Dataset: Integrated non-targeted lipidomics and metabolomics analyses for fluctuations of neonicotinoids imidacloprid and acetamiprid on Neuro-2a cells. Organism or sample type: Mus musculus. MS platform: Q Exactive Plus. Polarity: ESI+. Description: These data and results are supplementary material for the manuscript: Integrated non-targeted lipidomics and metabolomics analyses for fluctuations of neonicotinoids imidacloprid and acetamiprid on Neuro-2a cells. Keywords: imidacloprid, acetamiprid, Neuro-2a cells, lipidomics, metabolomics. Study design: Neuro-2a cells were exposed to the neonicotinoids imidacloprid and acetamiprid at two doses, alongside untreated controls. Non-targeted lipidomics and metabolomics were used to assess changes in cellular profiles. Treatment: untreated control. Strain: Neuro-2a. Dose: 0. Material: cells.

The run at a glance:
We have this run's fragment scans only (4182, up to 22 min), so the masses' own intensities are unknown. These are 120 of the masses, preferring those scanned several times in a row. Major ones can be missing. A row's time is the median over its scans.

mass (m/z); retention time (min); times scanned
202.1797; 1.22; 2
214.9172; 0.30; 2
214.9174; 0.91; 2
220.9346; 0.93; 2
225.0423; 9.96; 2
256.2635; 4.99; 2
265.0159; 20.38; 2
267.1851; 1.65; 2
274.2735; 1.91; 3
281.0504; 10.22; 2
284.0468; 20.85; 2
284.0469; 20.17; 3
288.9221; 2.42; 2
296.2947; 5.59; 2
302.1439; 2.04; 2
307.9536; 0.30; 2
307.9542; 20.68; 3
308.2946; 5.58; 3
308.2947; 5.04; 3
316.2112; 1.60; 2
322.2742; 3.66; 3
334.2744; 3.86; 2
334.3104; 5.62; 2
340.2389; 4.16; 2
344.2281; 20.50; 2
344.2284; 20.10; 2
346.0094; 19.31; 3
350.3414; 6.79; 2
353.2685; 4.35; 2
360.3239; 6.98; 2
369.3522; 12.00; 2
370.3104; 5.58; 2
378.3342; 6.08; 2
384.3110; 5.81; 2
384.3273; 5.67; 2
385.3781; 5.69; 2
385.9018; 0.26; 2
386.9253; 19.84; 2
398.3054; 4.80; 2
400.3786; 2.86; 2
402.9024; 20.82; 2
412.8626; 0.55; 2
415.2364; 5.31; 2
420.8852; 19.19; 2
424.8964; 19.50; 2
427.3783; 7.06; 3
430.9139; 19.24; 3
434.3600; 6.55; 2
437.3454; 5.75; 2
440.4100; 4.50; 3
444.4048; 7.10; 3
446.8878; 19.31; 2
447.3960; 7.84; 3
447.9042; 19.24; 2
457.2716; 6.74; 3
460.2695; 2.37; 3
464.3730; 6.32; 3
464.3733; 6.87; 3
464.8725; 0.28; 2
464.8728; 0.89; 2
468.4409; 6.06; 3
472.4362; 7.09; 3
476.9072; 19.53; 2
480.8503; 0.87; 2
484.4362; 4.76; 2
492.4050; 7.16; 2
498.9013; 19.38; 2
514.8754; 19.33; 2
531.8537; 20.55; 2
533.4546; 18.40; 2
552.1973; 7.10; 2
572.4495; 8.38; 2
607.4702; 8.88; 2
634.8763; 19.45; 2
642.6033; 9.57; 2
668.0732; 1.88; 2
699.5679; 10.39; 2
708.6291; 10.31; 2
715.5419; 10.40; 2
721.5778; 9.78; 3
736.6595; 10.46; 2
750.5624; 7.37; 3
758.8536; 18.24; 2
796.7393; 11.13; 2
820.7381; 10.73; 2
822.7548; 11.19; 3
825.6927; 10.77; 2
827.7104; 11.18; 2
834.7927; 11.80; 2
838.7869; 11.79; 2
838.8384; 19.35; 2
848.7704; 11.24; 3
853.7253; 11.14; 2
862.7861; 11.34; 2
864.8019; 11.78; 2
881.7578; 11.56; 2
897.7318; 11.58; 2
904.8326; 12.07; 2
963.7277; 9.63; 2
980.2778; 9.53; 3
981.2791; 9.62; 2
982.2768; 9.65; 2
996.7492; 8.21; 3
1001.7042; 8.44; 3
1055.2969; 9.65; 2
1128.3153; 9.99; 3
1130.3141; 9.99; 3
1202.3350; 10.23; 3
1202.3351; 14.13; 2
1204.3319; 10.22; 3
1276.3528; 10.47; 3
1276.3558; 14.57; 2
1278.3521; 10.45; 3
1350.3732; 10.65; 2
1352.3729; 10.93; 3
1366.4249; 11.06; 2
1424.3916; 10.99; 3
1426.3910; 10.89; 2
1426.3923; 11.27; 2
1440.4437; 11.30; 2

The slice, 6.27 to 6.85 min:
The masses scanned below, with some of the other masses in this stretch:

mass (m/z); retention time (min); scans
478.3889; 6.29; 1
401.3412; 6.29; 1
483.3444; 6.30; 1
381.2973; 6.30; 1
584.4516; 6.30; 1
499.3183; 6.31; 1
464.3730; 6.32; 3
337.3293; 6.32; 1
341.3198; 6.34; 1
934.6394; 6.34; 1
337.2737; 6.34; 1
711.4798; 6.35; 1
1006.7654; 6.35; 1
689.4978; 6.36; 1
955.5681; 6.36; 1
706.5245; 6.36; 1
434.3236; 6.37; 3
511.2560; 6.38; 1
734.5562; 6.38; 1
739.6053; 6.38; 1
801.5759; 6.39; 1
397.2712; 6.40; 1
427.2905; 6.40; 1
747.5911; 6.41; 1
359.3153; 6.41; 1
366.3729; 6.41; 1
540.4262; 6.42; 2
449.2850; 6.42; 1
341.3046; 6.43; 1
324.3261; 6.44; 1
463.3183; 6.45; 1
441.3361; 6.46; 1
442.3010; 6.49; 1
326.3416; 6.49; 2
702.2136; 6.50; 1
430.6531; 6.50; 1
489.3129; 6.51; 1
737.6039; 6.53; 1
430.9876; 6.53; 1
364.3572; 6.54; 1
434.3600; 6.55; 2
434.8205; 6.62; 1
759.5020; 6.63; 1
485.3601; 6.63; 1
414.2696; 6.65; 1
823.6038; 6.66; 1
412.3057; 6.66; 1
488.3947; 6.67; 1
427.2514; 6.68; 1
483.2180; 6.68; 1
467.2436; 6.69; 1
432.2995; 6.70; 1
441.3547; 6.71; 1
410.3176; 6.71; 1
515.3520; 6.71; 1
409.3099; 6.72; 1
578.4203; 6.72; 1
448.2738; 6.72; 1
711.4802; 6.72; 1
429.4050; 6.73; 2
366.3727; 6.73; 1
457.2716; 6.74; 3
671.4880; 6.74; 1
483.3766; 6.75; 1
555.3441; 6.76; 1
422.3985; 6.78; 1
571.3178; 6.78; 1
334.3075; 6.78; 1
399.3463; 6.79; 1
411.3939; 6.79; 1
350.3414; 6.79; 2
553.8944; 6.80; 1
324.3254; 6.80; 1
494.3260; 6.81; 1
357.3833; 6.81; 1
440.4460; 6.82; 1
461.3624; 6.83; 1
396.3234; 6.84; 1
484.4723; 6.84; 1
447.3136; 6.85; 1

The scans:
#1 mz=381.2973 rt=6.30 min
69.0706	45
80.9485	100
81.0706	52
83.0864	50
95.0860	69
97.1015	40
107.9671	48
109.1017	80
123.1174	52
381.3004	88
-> Best ion formula, uncertain: C21H42NaO4+. (p = 0.87).
Peaks:
69.0706 C5H9+
81.0706 C6H9+
83.0864 C6H11+
95.0860 C7H11+
97.1015 C7H13+
109.1017 C8H13+
381.3004 precursor

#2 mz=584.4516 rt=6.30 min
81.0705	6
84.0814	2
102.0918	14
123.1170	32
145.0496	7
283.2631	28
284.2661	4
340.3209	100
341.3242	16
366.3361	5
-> C33H62NO7+; most likely C33H61NO7 as [M+H]+. No structure assigned. (p = 0.93). Class: Fatty Acyls.
Structure candidates for C33H61NO7 [M+H]+, most likely first:
CCCCCCCCCCCCCCCC(=O)OCCN1C(C)(C)CC(OC(=O)CCC(=O)OCCO)CC1(C)C (in silico) 19%
something else 81%
Peaks:
81.0705 C6H9+
102.0918 C5H12NO+
145.0496 C6H9O4+
283.2631 C18H35O2+
340.3209 C21H42NO2+

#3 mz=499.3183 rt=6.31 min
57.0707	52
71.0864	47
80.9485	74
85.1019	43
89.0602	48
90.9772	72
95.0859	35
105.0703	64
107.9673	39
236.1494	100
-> Best ion formula, uncertain: C29H48KO4+. (p = 0.70).
Peaks:
57.0707 C4H9+
71.0864 C5H11+
85.1019 C6H13+
95.0859 C7H11+
105.0703 C8H9+

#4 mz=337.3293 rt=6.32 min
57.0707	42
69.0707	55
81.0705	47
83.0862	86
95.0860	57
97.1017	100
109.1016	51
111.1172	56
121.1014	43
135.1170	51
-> Best ion formula, uncertain: C22H42NO+. The selected precursor is its M+1 isotope peak. (p = 0.67)

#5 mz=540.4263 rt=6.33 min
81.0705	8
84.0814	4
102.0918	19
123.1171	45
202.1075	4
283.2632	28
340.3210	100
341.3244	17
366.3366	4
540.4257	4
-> C31H58NO6+; most likely C31H57NO6 as [M+H]+. No structure assigned. (p = 0.80). Class: Fatty Acyls.
Structure candidates for C31H57NO6 [M+H]+, most likely first:
CCCCCCCCCCCCCCCC(=O)OCCN1C(C)(C)CC(OC(=O)CCC(=O)O)CC1(C)C (in silico) 23%
something else 77%
Peaks:
81.0705 C6H9+
102.0918 C5H12NO+
202.1075 C9H16NO4+
283.2632 C18H35O2+
340.3210 C21H42NO2+
366.3366 C23H44NO2+ loss of C8H14O4
540.4257 precursor

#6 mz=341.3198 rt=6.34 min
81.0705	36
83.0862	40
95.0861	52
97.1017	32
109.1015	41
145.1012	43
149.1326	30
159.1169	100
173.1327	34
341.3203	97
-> Best ion formula, uncertain: C25H41+. (p = 0.76).
Structure candidates for C25H42O [M+H-H2O]+, most likely first:
Nymphayol, CCCCC(C)C1CCC2C3CC=C4CC(O)CCC4(C)C3CCC12C 37%
CC(C)CCC(C)C1CCC2C3CC=C4CC(O)CCC4C3CCC12C 8%
CC(C)CC(C)C1CCC2C3CC=C4CC(O)CCC4(C)C3CCC12C 6%
something else 49%
Peaks:
81.0705 C6H9+
83.0862 C6H11+
95.0861 C7H11+
97.1017 C7H13+
109.1015 C8H13+
145.1012 C11H13+ loss of C14H28
149.1326 C11H17+ loss of C14H24
159.1169 C12H15+ loss of C13H26
173.1327 C13H17+ loss of C12H24
341.3203 precursor

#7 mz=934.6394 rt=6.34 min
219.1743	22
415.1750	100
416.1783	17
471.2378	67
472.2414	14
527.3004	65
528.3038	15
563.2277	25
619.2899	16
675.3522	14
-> [M+NH4]+ of C56H84O10, probably CC(C)(C)c1cc(CCC(=O)OCC(CO)(COC(=O)CCc2cc(C(C)(C)C)c(O)c(C(C)(C)C)c2)COC(=O)CCc2cc(C(C)(C)C)c(O)c(C(C)(C)C)c2)cc(C(C)(C)C)c1O. (p = 0.74).
Structure candidates for C56H84O10 [M+NH4]+, most likely first:
CC(C)(C)c1cc(CCC(=O)OCC(CO)(COC(=O)CCc2cc(C(C)(C)C)c(O)c(C(C)(C)C)c2)COC(=O)CCc2cc(C(C)(C)C)c(O)c(C(C)(C)C)c2)cc(C(C)(C)C)c1O 74%
something else 26%
Peaks:
219.1743 C15H23O+ (piece *Cc1cc(C(C)(C)C)c(O)c(C(C)(C)C)c1)
415.1750 C23H27O7+
471.2378 C27H35O7+
527.3004 C31H43O7+

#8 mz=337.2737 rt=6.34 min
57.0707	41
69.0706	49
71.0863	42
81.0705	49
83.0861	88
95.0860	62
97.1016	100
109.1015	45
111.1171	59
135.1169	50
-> Ion formula C21H37O3+; adduct and structure open. (p = 0.95).
Peaks:
57.0707 C4H9+
69.0706 C5H9+
71.0863 C5H11+
81.0705 C6H9+
83.0861 C6H11+
95.0860 C7H11+
97.1016 C7H13+
109.1015 C8H13+
111.1171 C8H15+
135.1169 C10H15+

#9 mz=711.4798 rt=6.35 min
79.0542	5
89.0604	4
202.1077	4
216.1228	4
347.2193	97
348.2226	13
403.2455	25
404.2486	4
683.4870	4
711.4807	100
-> Best ion formula, uncertain: C41H68NaO8+. (p = 0.66).
Peaks:
79.0542 C6H7+
347.2193 C19H32NaO4+
403.2455 C22H36NaO5+
683.4870 C40H68NaO7+ loss of CO
711.4807 precursor

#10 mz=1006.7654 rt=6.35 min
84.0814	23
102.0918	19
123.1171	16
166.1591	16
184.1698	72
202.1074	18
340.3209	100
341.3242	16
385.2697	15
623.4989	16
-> Small ions: 166.1591 C11H20N+, 102.0918 C5H12NO+, 84.0814 C5H10N+. Formula: undetermined. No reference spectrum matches.

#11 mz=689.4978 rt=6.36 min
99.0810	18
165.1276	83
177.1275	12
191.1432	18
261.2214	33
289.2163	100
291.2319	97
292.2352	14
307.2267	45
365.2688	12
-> Ion formula C41H69O8+; adduct and structure open. (p = 0.95). Class: Fatty Acyls.
Peaks:
99.0810 C6H11O+
165.1276 C11H17O+
177.1275 C12H17O+
191.1432 C13H19O+
261.2214 C18H29O+
289.2163 C19H29O2+
291.2319 C19H31O2+
307.2267 C19H31O3+
365.2688 C22H37O4+

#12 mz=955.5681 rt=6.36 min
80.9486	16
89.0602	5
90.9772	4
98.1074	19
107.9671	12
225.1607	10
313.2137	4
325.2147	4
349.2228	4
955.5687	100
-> Elutes with scan 7, and together they fit one molecule, C56H84O10, as [M+NH4]+ there and [M+K]+ here. So this ion is probably C56H84KO10+.

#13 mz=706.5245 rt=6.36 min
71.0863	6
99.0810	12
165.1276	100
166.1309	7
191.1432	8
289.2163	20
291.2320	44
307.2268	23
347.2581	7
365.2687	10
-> C41H72NO8+; most likely C41H68O8 as [M+NH4]+. No structure assigned. (p = 0.95). Class: Fatty Acyls.
Peaks:
71.0863 C5H11+
99.0810 C6H11O+
165.1276 C11H17O+
191.1432 C13H19O+
289.2163 C19H29O2+
291.2320 C19H31O2+
307.2268 C19H31O3+
347.2581 C22H35O3+
365.2687 C22H37O4+

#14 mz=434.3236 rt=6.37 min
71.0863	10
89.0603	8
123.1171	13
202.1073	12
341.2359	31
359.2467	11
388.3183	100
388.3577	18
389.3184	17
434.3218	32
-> Mass differences fit CH2O2 to 388.3183. Small ions: 89.0603 C4H9O2+, 71.0863 C5H11+. Formula: undetermined. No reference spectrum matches.

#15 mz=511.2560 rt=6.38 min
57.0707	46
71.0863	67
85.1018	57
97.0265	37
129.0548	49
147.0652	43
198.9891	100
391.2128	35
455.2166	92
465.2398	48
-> Small ions: 129.0548 C6H9O3+, 85.1018 C6H13+, 71.0863 C5H11+, 57.0707 C4H9+. Formula: undetermined. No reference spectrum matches.

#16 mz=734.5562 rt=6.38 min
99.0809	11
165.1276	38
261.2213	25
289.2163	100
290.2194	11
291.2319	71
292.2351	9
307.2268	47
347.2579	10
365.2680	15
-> C43H76NO8+; most likely C43H72O8 as [M+NH4]+. No structure assigned. (p = 0.97). Class: Fatty Acyls.
Structure candidates for C43H72O8 [M+NH4]+, most likely first:
CCCCCc1cc(C)c(CCCCCCCCC(=O)OCC(CO)OC(=O)CCCCCCCCCCc2oc(CCCCCO)cc2C)o1 (in silico) 7%
CCCCCc1cc(C)c(CCCCCCCCC(=O)OC(CO)COC(=O)CCCCCCCCCCc2oc(CCCCCO)cc2C)o1 (in silico) 6%
something else 87%
Peaks:
99.0809 C6H11O+
165.1276 C11H17O+
261.2213 C18H29O+
289.2163 C19H29O2+
291.2319 C19H31O2+
307.2268 C19H31O3+
347.2579 C22H35O3+

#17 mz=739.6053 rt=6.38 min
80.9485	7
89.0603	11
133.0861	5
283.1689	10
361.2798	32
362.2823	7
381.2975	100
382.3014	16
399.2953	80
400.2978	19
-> Ion formula C42H84NaO8+; adduct and structure open.

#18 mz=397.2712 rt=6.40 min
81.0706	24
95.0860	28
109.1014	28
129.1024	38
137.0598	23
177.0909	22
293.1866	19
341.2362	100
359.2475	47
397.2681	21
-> Small ions: 109.1014 C8H13+, 95.0860 C7H11+, 81.0706 C6H9+. Formula: undetermined. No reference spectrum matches.

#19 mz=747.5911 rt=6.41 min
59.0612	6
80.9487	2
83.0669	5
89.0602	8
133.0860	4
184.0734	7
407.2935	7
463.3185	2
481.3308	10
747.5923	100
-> Small ions: 89.0602 C4H9O2+, 59.0612 C2H7N2+. Formula: undetermined. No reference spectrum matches.

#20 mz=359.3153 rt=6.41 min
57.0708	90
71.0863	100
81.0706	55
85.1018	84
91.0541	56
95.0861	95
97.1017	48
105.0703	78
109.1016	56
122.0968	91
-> Probably MG 18:0, C21H42O4, as [M+H]+. (p = 0.83).
Peaks:
57.0708 C4H9+
71.0863 C5H11+
81.0706 C6H9+
85.1018 C6H13+
91.0541 C7H7+
95.0861 C7H11+
97.1017 C7H13+
105.0703 C8H9+
109.1016 C8H13+

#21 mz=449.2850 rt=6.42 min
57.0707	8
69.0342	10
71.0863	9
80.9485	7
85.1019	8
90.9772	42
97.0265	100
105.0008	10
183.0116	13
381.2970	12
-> Small ions: 85.1019 C6H13+, 71.0863 C5H11+, 69.0342 C4H5O+, 57.0707 C4H9+. Formula: undetermined. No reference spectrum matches.

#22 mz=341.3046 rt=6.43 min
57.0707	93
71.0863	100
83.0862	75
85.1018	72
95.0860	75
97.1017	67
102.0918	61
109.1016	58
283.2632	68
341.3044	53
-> Appears at about the same time as scan 20, and the two masses fit one molecule, C21H42O4, as [M+H]+ there and [M+H-H2O]+ here. Going by this scan only: Small ions: 109.1016 C8H13+, 102.0918 C5H12NO+, 97.1017 C7H13+, 95.0860 C7H11+, 85.1018 C6H13+, 83.0862 C6H11+, 71.0863 C5H11+, 57.0707 C4H9+. Formula: undetermined. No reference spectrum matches.

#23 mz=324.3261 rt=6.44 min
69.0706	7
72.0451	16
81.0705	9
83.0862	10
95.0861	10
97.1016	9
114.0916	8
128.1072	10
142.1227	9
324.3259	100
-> Ion formula C21H42NO+; adduct and structure open. (p = 0.99).
Peaks:
69.0706 C5H9+
72.0451 C3H6NO+
81.0705 C6H9+
83.0862 C6H11+
95.0861 C7H11+
97.1016 C7H13+
114.0916 C6H12NO+
128.1072 C7H14NO+ loss of C14H28
142.1227 C8H16NO+ loss of C13H26
324.3259 precursor

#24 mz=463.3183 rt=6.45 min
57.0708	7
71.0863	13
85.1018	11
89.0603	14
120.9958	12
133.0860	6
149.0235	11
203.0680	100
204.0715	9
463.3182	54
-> C29H44NaO3+; most likely C29H44O3 as [M+Na]+. No structure assigned. (p = 0.78).
Peaks:
57.0708 C4H9+
71.0863 C5H11+
85.1018 C6H13+
149.0235 C8H5O3+
203.0680 C10H12NaO3+
463.3182 precursor

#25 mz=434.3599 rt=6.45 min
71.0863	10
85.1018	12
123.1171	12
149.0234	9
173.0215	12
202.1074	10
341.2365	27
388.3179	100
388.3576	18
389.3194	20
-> Small ions: 85.1018 C6H13+, 71.0863 C5H11+. Formula candidates: C22H48N3O5+, score 0.16. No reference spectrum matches.

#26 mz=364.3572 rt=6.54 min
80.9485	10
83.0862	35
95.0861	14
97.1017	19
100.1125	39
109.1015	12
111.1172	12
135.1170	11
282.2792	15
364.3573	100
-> C24H46NO+; most likely C24H45NO as [M+H]+. No structure assigned. (p = 0.84).
Peaks:
83.0862 C6H11+
95.0861 C7H11+
97.1017 C7H13+
100.1125 C6H14N+
109.1015 C8H13+
111.1172 C8H15+
135.1170 C10H15+
282.2792 C18H36NO+ loss of C6H10
364.3573 precursor

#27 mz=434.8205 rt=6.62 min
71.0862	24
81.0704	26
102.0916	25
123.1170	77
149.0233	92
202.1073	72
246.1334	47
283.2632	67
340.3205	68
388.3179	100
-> Small ions: 102.0916 C5H12NO+, 81.0704 C6H9+, 71.0862 C5H11+. Formula: undetermined. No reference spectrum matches.

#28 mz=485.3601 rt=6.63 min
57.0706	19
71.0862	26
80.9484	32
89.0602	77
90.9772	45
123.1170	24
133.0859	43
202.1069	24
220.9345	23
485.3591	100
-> Small ions: 89.0602 C4H9O2+, 71.0862 C5H11+, 57.0706 C4H9+. Formula: undetermined. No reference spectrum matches.

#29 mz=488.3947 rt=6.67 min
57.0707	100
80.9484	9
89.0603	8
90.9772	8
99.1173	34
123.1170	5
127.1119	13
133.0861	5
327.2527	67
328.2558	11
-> C27H54NO6+; most likely C27H50O6 as [M+NH4]+. No structure assigned. (p = 0.99).
Peaks:
57.0707 C4H9+
99.1173 C7H15+
127.1119 C8H15O+
327.2527 C19H35O4+ loss of C8H19NO2

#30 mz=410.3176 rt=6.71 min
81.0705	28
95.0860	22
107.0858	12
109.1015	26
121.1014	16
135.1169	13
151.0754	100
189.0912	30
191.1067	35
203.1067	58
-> The ion is best explained as C28H42O2+.
Peaks:
81.0705 C6H9+
95.0860 C7H11+
107.0858 C8H11+
109.1015 C8H13+
121.1014 C9H13+
135.1169 C10H15+
151.0754 C9H11O2+
189.0912 C12H13O2+
191.1067 C12H15O2+
203.1067 C13H15O2+

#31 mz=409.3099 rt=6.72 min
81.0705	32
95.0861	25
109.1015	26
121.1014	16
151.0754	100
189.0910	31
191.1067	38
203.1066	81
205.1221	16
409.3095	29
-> Ion formula C28H41O2+; adduct and structure open. (p = 0.99). Class: Prenol lipids.
Structure candidates for C28H42O3 [M+H-H2O]+, most likely first:
13'-Hydroxy-gamma-tocotrienol, CC(=CCCC(C)=CCCC(C)=CCCC1(C)CCc2cc(O)c(C)c(C)c2O1)CO 12%
something else 88%
Peaks:
81.0705 C6H9+
95.0861 C7H11+
109.1015 C8H13+
121.1014 C9H13+
151.0754 C9H11O2+
189.0910 C12H13O2+
191.1067 C12H15O2+
203.1066 C13H15O2+
205.1221 C13H17O2+
409.3095 precursor

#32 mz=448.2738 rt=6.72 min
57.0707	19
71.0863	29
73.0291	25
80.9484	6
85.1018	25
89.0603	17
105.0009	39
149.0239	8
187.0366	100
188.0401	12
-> Small ions: 89.0603 C4H9O2+, 85.1018 C6H13+, 73.0291 C3H5O2+, 71.0863 C5H11+, 57.0707 C4H9+. Formula: undetermined. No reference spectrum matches.

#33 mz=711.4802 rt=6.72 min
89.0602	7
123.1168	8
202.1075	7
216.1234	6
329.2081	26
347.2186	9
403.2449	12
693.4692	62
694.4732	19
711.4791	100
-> C41H68NaO8+; most likely C41H68O8 as [M+Na]+. No structure assigned. (p = 0.84).
Peaks:
693.4692 C41H66NaO7+ loss of H2O
711.4791 precursor

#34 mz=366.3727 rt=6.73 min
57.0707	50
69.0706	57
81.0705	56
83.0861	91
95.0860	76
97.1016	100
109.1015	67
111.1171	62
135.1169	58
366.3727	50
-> Tentatively the lipid FA 24:1 amide (C24H47NO, [M+H]+). (p = 0.60).
Peaks:
57.0707 C4H9+
69.0706 C5H9+
81.0705 C6H9+
83.0861 C6H11+
95.0860 C7H11+
97.1016 C7H13+
109.1015 C8H13+
111.1171 C8H15+
135.1169 C10H15+
366.3727 precursor

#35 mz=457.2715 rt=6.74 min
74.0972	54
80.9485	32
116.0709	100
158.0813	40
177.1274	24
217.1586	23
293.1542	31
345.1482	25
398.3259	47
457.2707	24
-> Small ions: 116.0709 C5H10NO2+, 74.0972 C4H12N+. Formula: undetermined. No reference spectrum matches.

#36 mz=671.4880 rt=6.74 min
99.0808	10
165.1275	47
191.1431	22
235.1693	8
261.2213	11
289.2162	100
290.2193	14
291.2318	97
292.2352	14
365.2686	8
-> C41H67O7+; most likely C41H66O7 as [M+H]+. No structure assigned. (p = 0.90). Class: Fatty Acyls.
Peaks:
99.0808 C6H11O+
165.1275 C11H17O+
191.1431 C13H19O+
235.1693 C15H23O2+
261.2213 C18H29O+
289.2162 C19H29O2+
291.2318 C19H31O2+
365.2686 C22H37O4+

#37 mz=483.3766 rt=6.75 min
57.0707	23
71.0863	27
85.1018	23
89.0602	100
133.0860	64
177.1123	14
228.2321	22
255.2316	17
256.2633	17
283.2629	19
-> Small ions: 89.0602 C4H9O2+, 85.1018 C6H13+, 71.0863 C5H11+, 57.0707 C4H9+. Formula: undetermined. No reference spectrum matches.

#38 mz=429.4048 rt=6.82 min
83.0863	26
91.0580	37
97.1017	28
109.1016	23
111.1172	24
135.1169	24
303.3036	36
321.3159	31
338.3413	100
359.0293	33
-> Best ion formula, uncertain: C25H53N2O3+. A better scan would help confirm this. (p = 0.76).
Peaks:
83.0863 C6H11+
97.1017 C7H13+
109.1016 C8H13+
111.1172 C8H15+
135.1169 C10H15+
321.3159 C22H41O+
338.3413 C22H44NO+ loss of C3H9NO2

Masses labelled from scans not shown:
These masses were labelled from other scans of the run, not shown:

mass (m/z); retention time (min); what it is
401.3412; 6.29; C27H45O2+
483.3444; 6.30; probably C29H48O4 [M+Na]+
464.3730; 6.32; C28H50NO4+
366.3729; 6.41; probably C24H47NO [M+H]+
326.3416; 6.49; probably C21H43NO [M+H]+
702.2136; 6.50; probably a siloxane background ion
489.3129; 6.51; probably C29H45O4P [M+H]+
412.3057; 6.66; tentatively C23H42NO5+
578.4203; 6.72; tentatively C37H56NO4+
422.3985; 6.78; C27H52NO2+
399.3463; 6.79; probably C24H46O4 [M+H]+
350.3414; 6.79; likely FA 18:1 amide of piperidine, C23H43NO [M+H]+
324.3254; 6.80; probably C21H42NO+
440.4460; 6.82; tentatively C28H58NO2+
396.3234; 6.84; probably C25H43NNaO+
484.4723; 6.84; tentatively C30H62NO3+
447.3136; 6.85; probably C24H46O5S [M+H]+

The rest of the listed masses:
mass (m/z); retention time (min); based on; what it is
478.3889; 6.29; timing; probably [M+NH4]+ of the molecule that gives 483.3444 (C29H48O4)
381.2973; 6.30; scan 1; tentatively C21H42NaO4+
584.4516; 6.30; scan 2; probably C33H61NO7 [M+H]+
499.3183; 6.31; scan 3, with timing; probably [M+K]+ of the molecule that gives 483.3444 (C29H48O4)
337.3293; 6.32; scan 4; perhaps an isotope peak of C22H42NO+
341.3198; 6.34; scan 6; tentatively C25H41+
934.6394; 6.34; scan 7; likely CC(C)(C)c1cc(CCC(=O)OCC(CO)(COC(=O)CCc2cc(C(C)(C)C)c(O)c(C(C)(C)C)c2)COC(=O)CCc2cc(C(C)(C)C)c(O)c(C(C)(C)C)c2)cc(C(C)(C)C)c1O, C56H84O10 [M+NH4]+, usually a lab contaminant
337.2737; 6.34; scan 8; C21H37O3+
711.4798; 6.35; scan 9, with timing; probably [M+Na]+ of the molecule that gives 706.5245 (C41H68O8)
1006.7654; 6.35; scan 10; no label
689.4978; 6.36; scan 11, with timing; probably [M+H]+ of the molecule that gives 706.5245 (C41H68O8)
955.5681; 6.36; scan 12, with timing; probably [M+K]+ of the molecule that gives 934.6394 (C56H84O10), usually a lab contaminant
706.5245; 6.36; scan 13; probably C41H68O8 [M+NH4]+
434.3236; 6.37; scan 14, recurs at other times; no label (perhaps background, or a peak's tail)
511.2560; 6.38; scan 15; no label
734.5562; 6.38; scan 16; probably C43H72O8 [M+NH4]+
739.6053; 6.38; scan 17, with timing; probably [2M+Na]+ of the molecule that gives 359.3153 (likely MG 18:0)
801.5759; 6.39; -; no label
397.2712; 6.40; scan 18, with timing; probably [M+K]+ of the molecule that gives 359.3153 (likely MG 18:0)
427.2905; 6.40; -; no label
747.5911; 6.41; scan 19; no label
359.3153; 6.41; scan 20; likely MG 18:0, C21H42O4 [M+H]+
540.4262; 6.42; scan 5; probably C31H57NO6 [M+H]+
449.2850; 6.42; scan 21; no label
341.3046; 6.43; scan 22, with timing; probably [M+H-H2O]+ of the molecule that gives 359.3153 (likely MG 18:0)
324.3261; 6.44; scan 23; C21H42NO+
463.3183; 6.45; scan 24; probably C29H44O3 [M+Na]+
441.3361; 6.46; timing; probably [M+H]+ of the molecule that gives 463.3183 (C29H44O3)
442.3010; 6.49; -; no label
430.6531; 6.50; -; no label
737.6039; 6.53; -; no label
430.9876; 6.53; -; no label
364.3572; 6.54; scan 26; probably C24H45NO [M+H]+
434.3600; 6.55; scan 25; no label
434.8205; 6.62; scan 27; no label
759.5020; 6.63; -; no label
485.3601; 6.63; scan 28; no label
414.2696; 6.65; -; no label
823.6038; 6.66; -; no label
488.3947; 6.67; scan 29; probably C27H50O6 [M+NH4]+
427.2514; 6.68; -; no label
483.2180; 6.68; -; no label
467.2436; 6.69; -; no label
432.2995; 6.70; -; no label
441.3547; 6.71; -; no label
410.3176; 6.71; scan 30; C28H42O2+
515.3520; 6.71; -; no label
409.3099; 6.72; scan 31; C28H41O2+
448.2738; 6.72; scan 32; no label
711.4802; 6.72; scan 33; probably C41H68O8 [M+Na]+
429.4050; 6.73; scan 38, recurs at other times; tentatively C25H53N2O3+ (perhaps background, or a peak's tail)
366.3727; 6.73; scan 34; tentatively FA 24:1 amide, C24H47NO [M+H]+, usually a lab contaminant
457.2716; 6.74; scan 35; no label
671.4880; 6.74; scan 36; probably C41H66O7 [M+H]+
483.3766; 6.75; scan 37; no label
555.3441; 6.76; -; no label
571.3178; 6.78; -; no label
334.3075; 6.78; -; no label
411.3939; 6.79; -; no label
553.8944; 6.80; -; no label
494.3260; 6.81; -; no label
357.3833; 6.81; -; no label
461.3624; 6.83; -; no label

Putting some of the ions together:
- At 6.30 min, 3 masses probably come from one molecule, C29H48O4: 483.3444 [M+Na]+, 478.3889 [M+NH4]+ and 499.3183 [M+K]+.
- At 6.34 min, 2 masses probably come from one molecule, likely CC(C)(C)c1cc(CCC(=O)OCC(CO)(COC(=O)CCc2cc(C(C)(C)C)c(O)c(C(C)(C)C)c2)COC(=O)CCc2cc(C(C)(C)C)c(O)c(C(C)(C)C)c2)cc(C(C)(C)C)c1O (C56H84O10), usually a lab contaminant: 934.6394 [M+NH4]+ and 955.5681 [M+K]+.
- At 6.36 min, 3 masses probably come from one molecule, C41H68O8: 706.5245 [M+NH4]+, 689.4978 [M+H]+ and 711.4798 [M+Na]+.
- At 6.41 min, 4 masses probably come from one molecule, likely MG 18:0 (C21H42O4): 359.3153 [M+H]+, 397.2712 [M+K]+, 341.3046 [M+H-H2O]+ and 739.6053 [2M+Na]+.
- At 6.45 min, 2 masses probably come from one molecule, C29H44O3: 463.3183 [M+Na]+ and 441.3361 [M+H]+.